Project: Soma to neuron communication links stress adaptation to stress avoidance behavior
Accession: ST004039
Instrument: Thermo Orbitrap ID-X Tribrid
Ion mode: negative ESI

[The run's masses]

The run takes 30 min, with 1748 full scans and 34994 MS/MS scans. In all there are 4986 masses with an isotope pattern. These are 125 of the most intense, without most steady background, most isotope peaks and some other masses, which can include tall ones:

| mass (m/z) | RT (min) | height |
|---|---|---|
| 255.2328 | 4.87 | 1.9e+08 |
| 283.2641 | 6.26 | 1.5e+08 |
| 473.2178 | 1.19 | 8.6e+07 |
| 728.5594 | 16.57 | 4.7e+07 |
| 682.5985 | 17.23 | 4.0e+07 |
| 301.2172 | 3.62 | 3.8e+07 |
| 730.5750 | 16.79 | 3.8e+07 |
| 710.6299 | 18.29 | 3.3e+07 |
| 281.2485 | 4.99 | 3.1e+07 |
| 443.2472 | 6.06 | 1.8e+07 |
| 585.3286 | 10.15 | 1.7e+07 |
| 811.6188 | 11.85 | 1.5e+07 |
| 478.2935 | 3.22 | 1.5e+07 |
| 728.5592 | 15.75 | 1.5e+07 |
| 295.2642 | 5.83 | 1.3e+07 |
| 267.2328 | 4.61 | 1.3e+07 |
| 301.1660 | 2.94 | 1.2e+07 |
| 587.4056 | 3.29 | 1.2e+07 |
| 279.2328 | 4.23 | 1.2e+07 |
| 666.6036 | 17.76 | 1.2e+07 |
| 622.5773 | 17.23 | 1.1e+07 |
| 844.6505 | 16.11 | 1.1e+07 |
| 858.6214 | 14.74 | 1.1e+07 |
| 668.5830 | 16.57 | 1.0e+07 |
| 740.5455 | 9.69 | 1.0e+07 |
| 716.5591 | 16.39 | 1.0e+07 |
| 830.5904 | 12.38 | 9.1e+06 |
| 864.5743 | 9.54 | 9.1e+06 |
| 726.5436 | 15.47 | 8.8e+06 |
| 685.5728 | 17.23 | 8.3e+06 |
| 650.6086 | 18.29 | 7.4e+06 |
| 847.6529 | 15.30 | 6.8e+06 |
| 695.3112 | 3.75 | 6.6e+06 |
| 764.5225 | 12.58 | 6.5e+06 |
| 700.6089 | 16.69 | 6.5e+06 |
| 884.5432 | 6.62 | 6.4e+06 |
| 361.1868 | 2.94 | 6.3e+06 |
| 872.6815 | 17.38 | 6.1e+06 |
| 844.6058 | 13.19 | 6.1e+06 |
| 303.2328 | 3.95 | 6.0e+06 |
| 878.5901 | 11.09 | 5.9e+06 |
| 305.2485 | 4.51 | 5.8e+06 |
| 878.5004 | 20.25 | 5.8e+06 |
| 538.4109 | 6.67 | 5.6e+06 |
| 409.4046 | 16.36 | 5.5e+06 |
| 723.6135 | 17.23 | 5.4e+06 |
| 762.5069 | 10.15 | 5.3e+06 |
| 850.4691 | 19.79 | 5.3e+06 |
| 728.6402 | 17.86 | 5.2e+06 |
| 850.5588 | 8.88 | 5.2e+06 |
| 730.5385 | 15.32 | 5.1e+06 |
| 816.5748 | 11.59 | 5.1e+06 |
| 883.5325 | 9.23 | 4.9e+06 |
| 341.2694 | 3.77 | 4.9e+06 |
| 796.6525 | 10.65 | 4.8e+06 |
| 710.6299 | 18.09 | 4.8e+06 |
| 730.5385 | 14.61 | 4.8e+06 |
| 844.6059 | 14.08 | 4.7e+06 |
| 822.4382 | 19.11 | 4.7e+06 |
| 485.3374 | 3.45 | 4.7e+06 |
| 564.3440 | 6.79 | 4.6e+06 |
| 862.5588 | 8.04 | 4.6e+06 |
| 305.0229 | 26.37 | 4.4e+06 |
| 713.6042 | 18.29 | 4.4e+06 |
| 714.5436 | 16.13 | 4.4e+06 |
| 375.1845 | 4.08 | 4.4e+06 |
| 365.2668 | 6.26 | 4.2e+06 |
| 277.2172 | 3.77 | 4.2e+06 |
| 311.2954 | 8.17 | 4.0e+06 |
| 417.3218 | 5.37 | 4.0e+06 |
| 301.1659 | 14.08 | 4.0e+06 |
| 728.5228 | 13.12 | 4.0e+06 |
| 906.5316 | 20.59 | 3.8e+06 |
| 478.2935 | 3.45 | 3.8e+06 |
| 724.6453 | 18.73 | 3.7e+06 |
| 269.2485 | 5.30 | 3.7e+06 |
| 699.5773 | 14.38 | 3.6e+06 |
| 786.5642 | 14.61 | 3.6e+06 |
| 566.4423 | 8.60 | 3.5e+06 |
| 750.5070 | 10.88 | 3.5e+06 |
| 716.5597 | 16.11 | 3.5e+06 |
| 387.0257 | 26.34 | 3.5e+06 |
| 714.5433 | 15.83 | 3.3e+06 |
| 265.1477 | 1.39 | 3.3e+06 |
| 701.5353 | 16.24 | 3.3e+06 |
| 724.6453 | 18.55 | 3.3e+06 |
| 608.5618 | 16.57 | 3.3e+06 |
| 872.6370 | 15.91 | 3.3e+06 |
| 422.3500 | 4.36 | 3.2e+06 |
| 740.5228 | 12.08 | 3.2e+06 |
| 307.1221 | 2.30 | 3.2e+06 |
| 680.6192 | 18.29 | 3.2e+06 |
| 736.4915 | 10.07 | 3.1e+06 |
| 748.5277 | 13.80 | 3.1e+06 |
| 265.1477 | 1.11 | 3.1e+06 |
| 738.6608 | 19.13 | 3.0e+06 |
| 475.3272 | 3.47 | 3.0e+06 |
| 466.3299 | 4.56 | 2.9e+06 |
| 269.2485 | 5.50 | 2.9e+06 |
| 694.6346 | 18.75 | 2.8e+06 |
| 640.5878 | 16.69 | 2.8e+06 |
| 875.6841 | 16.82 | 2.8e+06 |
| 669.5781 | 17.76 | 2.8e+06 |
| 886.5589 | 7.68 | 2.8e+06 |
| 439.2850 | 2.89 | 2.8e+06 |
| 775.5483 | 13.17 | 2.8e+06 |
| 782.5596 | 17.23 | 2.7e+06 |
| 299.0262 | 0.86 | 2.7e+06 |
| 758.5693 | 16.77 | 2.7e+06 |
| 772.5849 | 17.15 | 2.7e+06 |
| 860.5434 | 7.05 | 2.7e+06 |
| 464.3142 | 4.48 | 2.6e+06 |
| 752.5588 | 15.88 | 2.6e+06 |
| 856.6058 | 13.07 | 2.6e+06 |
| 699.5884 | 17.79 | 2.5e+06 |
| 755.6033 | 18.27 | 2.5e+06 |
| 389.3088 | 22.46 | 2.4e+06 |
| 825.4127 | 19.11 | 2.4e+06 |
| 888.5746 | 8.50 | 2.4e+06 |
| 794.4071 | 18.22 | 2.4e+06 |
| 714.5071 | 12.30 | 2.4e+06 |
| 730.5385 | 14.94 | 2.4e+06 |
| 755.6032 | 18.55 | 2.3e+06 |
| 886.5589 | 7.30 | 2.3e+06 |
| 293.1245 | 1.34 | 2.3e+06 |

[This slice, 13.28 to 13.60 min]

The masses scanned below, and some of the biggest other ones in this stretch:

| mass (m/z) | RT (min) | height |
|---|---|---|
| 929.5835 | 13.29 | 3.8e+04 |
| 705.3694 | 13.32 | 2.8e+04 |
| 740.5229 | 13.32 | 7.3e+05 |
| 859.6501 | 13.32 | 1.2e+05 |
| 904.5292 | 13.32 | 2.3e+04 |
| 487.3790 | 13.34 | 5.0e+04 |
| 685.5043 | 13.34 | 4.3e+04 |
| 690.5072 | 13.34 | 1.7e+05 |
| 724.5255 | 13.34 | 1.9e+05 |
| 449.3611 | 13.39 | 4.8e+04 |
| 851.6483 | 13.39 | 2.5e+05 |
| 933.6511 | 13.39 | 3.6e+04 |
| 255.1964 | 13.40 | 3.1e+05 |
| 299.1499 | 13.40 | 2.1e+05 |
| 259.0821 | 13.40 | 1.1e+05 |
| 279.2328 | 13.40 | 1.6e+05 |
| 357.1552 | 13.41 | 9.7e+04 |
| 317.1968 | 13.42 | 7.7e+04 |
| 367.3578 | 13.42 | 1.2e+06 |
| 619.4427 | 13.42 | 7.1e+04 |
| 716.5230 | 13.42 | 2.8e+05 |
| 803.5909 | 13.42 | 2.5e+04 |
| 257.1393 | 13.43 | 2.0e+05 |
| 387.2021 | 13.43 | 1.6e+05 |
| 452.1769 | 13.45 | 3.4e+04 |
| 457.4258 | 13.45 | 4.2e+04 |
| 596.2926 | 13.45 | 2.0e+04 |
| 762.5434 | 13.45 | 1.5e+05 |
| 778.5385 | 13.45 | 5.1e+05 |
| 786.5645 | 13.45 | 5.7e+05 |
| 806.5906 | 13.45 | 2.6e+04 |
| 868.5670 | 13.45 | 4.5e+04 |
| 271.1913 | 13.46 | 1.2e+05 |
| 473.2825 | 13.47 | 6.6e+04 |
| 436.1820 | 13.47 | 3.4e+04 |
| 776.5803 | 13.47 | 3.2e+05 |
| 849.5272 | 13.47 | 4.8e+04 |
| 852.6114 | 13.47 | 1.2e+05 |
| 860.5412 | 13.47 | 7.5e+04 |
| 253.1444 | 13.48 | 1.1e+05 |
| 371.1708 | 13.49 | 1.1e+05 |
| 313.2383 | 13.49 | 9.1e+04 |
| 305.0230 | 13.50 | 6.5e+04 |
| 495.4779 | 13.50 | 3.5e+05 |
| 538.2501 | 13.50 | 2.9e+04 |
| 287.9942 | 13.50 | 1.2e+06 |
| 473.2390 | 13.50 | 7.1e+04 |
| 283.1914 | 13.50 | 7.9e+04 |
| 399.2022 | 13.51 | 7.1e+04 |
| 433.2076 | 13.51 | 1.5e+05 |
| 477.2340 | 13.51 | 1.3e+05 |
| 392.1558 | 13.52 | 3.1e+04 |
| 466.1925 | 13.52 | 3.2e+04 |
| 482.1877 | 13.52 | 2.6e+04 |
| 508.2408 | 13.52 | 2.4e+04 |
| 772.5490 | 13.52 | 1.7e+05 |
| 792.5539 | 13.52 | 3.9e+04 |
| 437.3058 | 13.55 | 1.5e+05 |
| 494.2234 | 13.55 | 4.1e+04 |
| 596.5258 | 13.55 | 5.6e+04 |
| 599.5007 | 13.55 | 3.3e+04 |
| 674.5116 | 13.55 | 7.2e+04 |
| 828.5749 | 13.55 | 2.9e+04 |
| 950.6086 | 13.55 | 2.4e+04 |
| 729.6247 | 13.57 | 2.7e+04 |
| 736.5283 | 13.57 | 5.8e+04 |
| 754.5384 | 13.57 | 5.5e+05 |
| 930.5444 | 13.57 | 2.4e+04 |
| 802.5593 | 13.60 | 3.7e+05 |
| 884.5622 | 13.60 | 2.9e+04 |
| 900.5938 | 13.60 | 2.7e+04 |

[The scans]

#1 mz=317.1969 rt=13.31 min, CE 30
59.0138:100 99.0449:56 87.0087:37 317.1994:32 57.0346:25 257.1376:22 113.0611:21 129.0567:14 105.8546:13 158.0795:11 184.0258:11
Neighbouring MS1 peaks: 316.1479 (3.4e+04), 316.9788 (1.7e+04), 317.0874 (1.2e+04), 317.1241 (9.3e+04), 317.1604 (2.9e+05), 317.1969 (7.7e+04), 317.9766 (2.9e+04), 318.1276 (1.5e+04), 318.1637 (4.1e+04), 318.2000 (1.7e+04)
Composition C16H29O6-; not identified further.
Assigned peaks:
- m/z 317.1994 C16H29O6- (precursor)
- m/z 113.0611 C6H9O2-
- m/z 99.0449 C5H7O2-
- m/z 87.0087 C3H3O3-
- m/z 59.0138 C2H3O2-
- m/z 57.0346 C3H5O-

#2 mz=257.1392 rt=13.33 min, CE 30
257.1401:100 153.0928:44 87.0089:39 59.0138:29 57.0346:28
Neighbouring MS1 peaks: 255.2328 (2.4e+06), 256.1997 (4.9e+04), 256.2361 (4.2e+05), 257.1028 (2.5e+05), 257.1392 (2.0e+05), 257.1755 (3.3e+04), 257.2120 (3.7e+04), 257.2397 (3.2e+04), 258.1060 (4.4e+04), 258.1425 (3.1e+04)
Composition C13H21O5-; not identified further.
Assigned peaks:
- m/z 257.1401 C13H21O5- (precursor)
- m/z 153.0928 C9H13O2-
- m/z 87.0089 C3H3O3-
- m/z 59.0138 C2H3O2-
- m/z 57.0346 C3H5O-

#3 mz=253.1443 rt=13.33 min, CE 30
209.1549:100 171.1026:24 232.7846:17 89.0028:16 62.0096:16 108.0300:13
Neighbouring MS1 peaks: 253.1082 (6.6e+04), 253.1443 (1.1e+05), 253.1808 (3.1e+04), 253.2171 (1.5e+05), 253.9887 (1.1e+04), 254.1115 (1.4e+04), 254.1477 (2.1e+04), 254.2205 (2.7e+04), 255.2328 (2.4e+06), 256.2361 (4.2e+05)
Ion C14H21O4-, likely [M-H]- of C14H22O4; structure open.
Possible structures for C14H22O4 [M-H]- (probability):
- C=C1C(=O)OC(CCCCCCCC)C1C(=O)O: 0.45
- 4-methyl-2-octyl-5-oxo-2H-furan-3-carboxylic acid, CCCCCCCCC1OC(=O)C(C)=C1C(=O)O: 0.04
- not listed: 0.51
Assigned peaks:
- m/z 209.1549 C13H21O2- loss of CO2
- m/z 171.1026 C9H15O3- loss of C5H6O

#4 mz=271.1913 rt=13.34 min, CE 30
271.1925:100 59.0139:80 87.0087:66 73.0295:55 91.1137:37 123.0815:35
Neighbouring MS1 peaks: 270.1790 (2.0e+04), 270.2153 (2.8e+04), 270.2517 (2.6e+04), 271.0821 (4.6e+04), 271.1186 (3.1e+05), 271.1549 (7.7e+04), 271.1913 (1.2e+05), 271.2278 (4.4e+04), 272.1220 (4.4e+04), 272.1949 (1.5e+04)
Composition C15H27O4-; not identified further.
Assigned peaks:
- m/z 271.1925 C15H27O4- (precursor)
- m/z 123.0815 C8H11O-
- m/z 87.0087 C3H3O3-
- m/z 73.0295 C3H5O2-
- m/z 59.0139 C2H3O2-

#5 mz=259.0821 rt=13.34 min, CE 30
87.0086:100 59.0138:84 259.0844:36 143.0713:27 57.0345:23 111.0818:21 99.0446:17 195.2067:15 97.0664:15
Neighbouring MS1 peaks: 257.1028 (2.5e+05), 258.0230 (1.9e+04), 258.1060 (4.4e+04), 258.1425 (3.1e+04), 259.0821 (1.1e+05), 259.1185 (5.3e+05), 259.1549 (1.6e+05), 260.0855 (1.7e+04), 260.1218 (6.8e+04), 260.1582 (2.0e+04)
Composition C11H15O7-; not identified further.
Assigned peaks:
- m/z 259.0844 C11H15O7- (precursor)
- m/z 143.0713 C7H11O3-
- m/z 111.0818 C7H11O-
- m/z 99.0446 C5H7O2-
- m/z 97.0664 C6H9O-
- m/z 87.0086 C3H3O3-
- m/z 59.0138 C2H3O2-
- m/z 57.0345 C3H5O-

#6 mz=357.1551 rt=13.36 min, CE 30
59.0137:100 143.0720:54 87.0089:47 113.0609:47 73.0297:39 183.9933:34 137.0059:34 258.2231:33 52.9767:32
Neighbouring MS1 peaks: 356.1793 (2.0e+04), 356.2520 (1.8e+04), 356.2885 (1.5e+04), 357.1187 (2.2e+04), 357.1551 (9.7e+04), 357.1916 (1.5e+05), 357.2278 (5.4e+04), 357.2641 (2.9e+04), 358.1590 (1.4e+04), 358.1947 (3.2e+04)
Composition C17H25O8-; not identified further.
Assigned peaks:
- m/z 143.0720 C7H11O3-
- m/z 113.0609 C6H9O2-
- m/z 87.0089 C3H3O3-
- m/z 73.0297 C3H5O2-
- m/z 59.0137 C2H3O2-

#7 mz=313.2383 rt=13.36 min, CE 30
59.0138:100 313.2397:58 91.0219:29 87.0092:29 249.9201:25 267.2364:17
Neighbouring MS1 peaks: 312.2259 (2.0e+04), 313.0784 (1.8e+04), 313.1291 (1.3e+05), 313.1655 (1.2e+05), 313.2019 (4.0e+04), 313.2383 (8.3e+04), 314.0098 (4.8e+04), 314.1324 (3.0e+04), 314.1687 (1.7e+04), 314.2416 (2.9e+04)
Composition C18H33O4-; not identified further.
Assigned peaks:
- m/z 313.2397 C18H33O4- (precursor)
- m/z 87.0092 C3H3O3-
- m/z 59.0138 C2H3O2-

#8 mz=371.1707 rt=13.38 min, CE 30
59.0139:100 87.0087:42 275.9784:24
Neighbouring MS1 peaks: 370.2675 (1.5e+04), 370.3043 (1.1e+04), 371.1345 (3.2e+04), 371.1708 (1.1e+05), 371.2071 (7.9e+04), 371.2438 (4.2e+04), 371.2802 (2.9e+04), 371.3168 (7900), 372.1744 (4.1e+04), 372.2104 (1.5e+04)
Composition C18H27O8-; not identified further.
Assigned peaks:
- m/z 87.0087 C3H3O3-
- m/z 59.0139 C2H3O2-

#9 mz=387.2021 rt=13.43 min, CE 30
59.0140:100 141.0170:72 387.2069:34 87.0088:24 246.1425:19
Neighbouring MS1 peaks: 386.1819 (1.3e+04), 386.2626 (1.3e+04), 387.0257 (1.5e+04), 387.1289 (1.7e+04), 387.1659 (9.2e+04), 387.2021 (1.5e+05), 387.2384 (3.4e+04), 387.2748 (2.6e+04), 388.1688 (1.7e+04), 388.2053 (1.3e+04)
Best ion formula, uncertain: C19H31O8-. The spectrum may be mixed.
Assigned peaks:
- m/z 387.2069 C19H31O8- (precursor)
- m/z 87.0088 C3H3O3-
- m/z 59.0140 C2H3O2-

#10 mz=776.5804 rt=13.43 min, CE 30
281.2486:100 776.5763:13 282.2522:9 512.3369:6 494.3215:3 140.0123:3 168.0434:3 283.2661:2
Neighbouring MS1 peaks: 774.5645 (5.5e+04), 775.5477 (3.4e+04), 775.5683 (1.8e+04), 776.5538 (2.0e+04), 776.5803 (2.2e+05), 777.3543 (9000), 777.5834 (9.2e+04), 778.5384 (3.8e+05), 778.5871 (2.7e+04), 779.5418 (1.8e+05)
Ion C42H83NO9P-, likely [M-H]- of C42H84NO9P; structure open. Class: Glycerophospholipids.
Assigned peaks:
- m/z 776.5763 C42H83NO9P- (precursor)
- m/z 512.3369 C24H51NO8P-
- m/z 281.2486 C18H33O2-

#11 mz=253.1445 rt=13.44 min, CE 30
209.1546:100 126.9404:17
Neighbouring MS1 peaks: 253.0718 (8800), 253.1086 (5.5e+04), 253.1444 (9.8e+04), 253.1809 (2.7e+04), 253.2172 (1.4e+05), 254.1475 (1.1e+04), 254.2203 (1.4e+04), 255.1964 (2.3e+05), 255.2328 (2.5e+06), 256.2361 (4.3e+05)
Ion C14H21O4-, likely [M-H]- of C14H22O4; structure open. This scan alone may not settle the call. The spectrum may be mixed.
Possible structures for C14H22O4 [M-H]- (probability):
- C=C1C(=O)OC(CCCCCCCC)C1C(=O)O: 0.25
- not listed: 0.75
Assigned peaks:
- m/z 209.1546 C13H21O2- loss of CO2

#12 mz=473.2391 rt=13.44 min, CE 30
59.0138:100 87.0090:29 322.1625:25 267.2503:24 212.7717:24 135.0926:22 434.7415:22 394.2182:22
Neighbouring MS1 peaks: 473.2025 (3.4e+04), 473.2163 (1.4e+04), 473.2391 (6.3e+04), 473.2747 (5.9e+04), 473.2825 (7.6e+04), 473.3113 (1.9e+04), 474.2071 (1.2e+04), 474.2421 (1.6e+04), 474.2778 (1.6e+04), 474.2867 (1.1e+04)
Best ion formula, uncertain: C23H37O10-. Another ion of the same compound would help confirm this. The spectrum may be mixed.
Assigned peaks:
- m/z 87.0090 C3H3O3-
- m/z 59.0138 C2H3O2-

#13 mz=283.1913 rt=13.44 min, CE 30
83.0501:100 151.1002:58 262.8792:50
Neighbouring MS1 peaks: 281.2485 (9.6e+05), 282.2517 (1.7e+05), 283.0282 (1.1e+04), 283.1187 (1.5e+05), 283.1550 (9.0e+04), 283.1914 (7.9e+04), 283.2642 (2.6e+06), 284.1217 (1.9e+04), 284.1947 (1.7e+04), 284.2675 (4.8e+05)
Best ion formula, uncertain: C16H27O4-. The spectrum may be mixed.

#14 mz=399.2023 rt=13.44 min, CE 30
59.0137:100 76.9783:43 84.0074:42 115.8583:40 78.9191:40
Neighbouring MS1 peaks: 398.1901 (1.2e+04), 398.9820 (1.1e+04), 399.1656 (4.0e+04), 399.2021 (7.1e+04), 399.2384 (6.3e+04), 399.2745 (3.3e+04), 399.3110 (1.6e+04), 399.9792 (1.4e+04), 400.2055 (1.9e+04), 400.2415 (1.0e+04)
Best ion formula, uncertain: C20H31O8-. This scan alone may not settle the call. The spectrum may be mixed.

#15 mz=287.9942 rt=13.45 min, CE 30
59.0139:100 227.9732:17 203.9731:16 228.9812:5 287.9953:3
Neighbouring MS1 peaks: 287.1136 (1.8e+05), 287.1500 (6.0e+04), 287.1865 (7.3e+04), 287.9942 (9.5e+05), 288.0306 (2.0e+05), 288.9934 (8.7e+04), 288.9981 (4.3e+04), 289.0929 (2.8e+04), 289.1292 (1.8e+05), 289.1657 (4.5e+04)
Losses from the precursor: C2H4O2 to 227.9732. Ranked ion formulas (unconfirmed): C8H8N3O5P2-, score 0.67. If right, neutral C8H9N3O5P2, [M-H]-. If C8H8N3O5P2-: assigned product ions: 227.9732 C6H4N3O3P2-, 203.9731 C4H4N3O3P2-, 59.0139 C2H3O2-.

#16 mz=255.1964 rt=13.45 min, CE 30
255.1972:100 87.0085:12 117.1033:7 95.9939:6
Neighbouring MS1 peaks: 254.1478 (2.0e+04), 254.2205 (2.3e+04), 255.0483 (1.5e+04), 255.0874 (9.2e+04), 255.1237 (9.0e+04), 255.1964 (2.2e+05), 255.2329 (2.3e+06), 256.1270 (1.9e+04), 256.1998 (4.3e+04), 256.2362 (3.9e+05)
Best ion formula, uncertain: C15H27O3-. The spectrum may be mixed.

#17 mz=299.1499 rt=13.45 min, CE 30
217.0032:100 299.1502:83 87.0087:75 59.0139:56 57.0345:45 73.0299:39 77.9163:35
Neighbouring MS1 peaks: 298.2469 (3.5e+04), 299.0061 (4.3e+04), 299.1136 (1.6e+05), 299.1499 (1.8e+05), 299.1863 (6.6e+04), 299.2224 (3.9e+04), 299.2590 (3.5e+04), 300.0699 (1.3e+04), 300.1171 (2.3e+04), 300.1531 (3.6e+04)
Best ion formula, uncertain: C15H23O6-. This scan alone may not settle the call. The spectrum may be mixed.
Assigned peaks:
- m/z 299.1502 C15H23O6- (precursor)
- m/z 87.0087 C3H3O3-
- m/z 73.0299 C3H5O2-
- m/z 59.0139 C2H3O2-
- m/z 57.0345 C3H5O-

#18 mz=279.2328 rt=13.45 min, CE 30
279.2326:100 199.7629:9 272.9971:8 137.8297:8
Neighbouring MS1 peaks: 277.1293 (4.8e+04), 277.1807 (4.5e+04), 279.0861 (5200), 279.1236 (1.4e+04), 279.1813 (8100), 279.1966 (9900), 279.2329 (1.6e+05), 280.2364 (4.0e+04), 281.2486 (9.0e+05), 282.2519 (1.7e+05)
Best ion formula, uncertain: C18H31O2-. This scan alone may not settle the call.

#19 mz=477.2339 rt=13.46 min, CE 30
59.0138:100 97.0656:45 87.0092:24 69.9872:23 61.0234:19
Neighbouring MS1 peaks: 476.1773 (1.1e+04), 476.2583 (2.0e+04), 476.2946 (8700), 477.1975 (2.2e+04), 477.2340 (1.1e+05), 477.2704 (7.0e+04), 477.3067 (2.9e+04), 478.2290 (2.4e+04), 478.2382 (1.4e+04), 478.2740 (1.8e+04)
Best ion formula, uncertain: C22H37O11-. This scan alone may not settle the call. The spectrum may be mixed.
Assigned peaks:
- m/z 97.0656 C6H9O-
- m/z 87.0092 C3H3O3-
- m/z 59.0138 C2H3O2-

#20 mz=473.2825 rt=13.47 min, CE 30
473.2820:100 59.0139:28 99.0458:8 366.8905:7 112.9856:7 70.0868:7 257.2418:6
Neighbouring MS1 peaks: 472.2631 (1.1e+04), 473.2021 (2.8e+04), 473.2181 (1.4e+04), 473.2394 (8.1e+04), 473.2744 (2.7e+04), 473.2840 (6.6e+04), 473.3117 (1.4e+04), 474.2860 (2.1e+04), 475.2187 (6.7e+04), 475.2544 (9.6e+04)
[M+Cl]- of C29H42O3; best candidate, uncertain: (2,4-ditert-butylphenyl) 3,5-ditert-butyl-4-hydroxybenzoate, CC(C)(C)c1ccc(OC(=O)c2cc(C(C)(C)C)c(O)c(C(C)(C)C)c2)c(C(C)(C)C)c1. Another ion of the same compound would help confirm this. The spectrum may be mixed.
Assigned peaks:
- m/z 473.2820 C29H42ClO3- (precursor)
- m/z 99.0458 C5H7O2-
- m/z 59.0139 C2H3O2-

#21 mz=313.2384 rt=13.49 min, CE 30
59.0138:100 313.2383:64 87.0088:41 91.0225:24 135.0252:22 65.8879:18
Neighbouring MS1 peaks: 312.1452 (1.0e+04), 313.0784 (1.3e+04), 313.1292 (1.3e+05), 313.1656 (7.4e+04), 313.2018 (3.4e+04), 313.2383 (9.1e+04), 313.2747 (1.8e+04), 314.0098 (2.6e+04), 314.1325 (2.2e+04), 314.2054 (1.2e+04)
Best ion formula, uncertain: C18H33O4-. The spectrum may be mixed.
Assigned peaks:
- m/z 313.2383 C18H33O4- (precursor)
- m/z 87.0088 C3H3O3-
- m/z 59.0138 C2H3O2-

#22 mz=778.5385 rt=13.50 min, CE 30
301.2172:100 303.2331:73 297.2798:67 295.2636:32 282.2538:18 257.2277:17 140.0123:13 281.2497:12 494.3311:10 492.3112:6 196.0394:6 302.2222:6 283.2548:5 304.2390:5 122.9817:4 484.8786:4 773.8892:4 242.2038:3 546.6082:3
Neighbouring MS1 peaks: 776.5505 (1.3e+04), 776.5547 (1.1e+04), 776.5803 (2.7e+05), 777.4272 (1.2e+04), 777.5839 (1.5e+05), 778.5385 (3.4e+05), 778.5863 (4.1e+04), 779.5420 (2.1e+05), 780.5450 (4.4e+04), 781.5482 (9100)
[M-H]- of PE 39:5, C44H78NO8P (rule-based lipid annotation).
Assigned peaks:
- m/z 303.2331 C20H31O2-
- m/z 301.2172 C20H29O2-
- m/z 297.2798 C19H37O2-
- m/z 295.2636 C19H35O2-
- m/z 257.2277 C19H29-
- m/z 140.0123 C2H7NO4P-

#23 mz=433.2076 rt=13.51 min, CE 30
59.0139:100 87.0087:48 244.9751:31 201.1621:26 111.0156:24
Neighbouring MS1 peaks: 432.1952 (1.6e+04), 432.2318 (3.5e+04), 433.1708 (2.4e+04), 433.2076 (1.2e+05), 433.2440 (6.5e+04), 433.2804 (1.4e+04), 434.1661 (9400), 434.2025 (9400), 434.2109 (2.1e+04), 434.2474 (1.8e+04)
Best ion formula, uncertain: C20H33O10-.
Assigned peaks:
- m/z 87.0087 C3H3O3-
- m/z 59.0139 C2H3O2-

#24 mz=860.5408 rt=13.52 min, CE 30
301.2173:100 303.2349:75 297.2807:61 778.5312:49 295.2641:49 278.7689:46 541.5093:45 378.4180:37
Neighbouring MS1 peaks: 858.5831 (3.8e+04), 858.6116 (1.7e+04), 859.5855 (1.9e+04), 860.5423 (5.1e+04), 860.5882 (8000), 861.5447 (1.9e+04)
Comes out with scan 22, and together they fit one molecule, C44H78NO8P, as [M-H]- there and [M-H+CH3COONa]- here. The ion is then C46H80NNaO10P-.

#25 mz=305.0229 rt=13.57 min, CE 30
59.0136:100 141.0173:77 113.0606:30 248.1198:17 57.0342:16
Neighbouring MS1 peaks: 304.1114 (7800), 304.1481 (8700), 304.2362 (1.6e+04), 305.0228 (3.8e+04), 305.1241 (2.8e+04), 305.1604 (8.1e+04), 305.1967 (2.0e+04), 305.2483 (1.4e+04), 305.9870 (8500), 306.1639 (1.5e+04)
Likely salt cluster ion: C8H12O8Na3-. The spectrum may be mixed.

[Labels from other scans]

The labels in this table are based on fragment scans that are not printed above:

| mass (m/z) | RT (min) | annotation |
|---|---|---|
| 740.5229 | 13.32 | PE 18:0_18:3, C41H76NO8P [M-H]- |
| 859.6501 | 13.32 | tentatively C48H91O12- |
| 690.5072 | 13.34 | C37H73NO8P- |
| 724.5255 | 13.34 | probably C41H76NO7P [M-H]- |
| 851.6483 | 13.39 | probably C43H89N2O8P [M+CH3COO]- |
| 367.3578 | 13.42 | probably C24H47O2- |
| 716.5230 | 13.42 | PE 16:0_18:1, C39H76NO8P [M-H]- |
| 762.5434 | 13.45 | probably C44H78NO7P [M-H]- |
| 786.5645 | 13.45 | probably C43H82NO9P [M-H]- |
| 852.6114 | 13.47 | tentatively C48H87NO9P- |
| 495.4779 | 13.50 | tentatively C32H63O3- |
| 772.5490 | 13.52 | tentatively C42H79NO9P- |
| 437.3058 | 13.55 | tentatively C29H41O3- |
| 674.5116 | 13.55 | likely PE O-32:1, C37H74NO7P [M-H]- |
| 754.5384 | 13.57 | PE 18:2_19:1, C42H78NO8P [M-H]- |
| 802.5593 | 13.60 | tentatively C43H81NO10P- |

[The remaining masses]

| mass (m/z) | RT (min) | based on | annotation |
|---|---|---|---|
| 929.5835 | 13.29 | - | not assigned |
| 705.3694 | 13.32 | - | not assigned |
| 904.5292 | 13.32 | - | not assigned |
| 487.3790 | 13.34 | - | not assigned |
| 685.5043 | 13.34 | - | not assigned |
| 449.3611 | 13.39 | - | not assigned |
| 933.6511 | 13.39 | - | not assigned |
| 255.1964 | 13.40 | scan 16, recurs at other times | tentatively C15H27O3- (the spectrum may be mixed) (perhaps background, or a peak's tail) |
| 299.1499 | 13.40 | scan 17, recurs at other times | tentatively C15H23O6- (the spectrum may be mixed) (perhaps background, or a peak's tail) |
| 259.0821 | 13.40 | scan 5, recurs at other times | C11H15O7- (perhaps background, or a peak's tail) |
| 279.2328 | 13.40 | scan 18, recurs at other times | tentatively C18H31O2- (perhaps background, or a peak's tail) |
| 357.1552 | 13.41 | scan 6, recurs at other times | C17H25O8- (perhaps background, or a peak's tail) |
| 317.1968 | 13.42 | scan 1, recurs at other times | C16H29O6- (perhaps background, or a peak's tail) |
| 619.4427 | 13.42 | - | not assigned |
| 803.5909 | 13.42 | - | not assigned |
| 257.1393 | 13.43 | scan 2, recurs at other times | C13H21O5- (perhaps background, or a peak's tail) |
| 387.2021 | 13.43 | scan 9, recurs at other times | tentatively C19H31O8- (the spectrum may be mixed) (perhaps background, or a peak's tail) |
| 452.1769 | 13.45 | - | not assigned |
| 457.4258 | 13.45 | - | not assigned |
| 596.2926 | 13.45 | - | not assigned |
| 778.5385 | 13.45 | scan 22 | PE 39:5, C44H78NO8P [M-H]- |
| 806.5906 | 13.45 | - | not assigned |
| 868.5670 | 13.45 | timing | probably [M-H+CH3COONa]- of the molecule that gives 786.5645 (C43H82NO9P) |
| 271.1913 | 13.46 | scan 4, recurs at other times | C15H27O4- (perhaps background, or a peak's tail) |
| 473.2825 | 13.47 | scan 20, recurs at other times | tentatively (2,4-ditert-butylphenyl) 3,5-ditert-butyl-4-hydroxybenzoate, C29H42O3 [M+Cl]- (the spectrum may be mixed) (perhaps background, or a peak's tail) |
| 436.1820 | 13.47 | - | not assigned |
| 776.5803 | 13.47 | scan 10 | probably C42H84NO9P [M-H]- |
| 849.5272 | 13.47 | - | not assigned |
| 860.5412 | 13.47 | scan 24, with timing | probably [M-H+CH3COONa]- of the molecule that gives 778.5385 (PE 39:5) |
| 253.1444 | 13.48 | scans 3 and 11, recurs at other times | probably C14H22O4 [M-H]- (perhaps background, or a peak's tail) |
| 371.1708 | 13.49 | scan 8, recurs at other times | C18H27O8- (perhaps background, or a peak's tail) |
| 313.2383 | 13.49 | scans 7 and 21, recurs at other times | C18H33O4- (perhaps background, or a peak's tail) |
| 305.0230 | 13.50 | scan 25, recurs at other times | probably a salt cluster ion (perhaps background, or a peak's tail) |
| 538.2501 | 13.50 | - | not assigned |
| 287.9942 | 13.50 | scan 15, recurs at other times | not assigned (perhaps background, or a peak's tail) |
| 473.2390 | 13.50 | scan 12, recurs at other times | tentatively C23H37O10- (the spectrum may be mixed) (perhaps background, or a peak's tail) |
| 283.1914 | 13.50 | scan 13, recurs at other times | tentatively C16H27O4- (the spectrum may be mixed) (perhaps background, or a peak's tail) |
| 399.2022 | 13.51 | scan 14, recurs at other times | tentatively C20H31O8- (the spectrum may be mixed) (perhaps background, or a peak's tail) |
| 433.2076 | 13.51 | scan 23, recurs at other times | tentatively C20H33O10- (perhaps background, or a peak's tail) |
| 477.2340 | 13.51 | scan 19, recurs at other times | tentatively C22H37O11- (the spectrum may be mixed) (perhaps background, or a peak's tail) |
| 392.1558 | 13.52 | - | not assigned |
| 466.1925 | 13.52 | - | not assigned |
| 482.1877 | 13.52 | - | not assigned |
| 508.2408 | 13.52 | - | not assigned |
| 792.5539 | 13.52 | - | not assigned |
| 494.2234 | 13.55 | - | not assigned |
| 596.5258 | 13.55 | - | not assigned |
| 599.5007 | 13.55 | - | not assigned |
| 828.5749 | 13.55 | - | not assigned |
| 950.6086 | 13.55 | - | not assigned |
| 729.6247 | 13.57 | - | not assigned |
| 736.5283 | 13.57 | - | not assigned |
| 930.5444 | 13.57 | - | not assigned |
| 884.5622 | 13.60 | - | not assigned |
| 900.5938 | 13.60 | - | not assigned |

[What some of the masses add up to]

- At 13.45 min, 2 masses probably come from one molecule, PE 39:5 (C44H78NO8P): 778.5385 [M-H]- and 860.5412 [M-H+CH3COONa]-.
- At 13.45 min, 2 masses probably come from one molecule, C43H82NO9P: 786.5645 [M-H]- and 868.5670 [M-H+CH3COONa]-.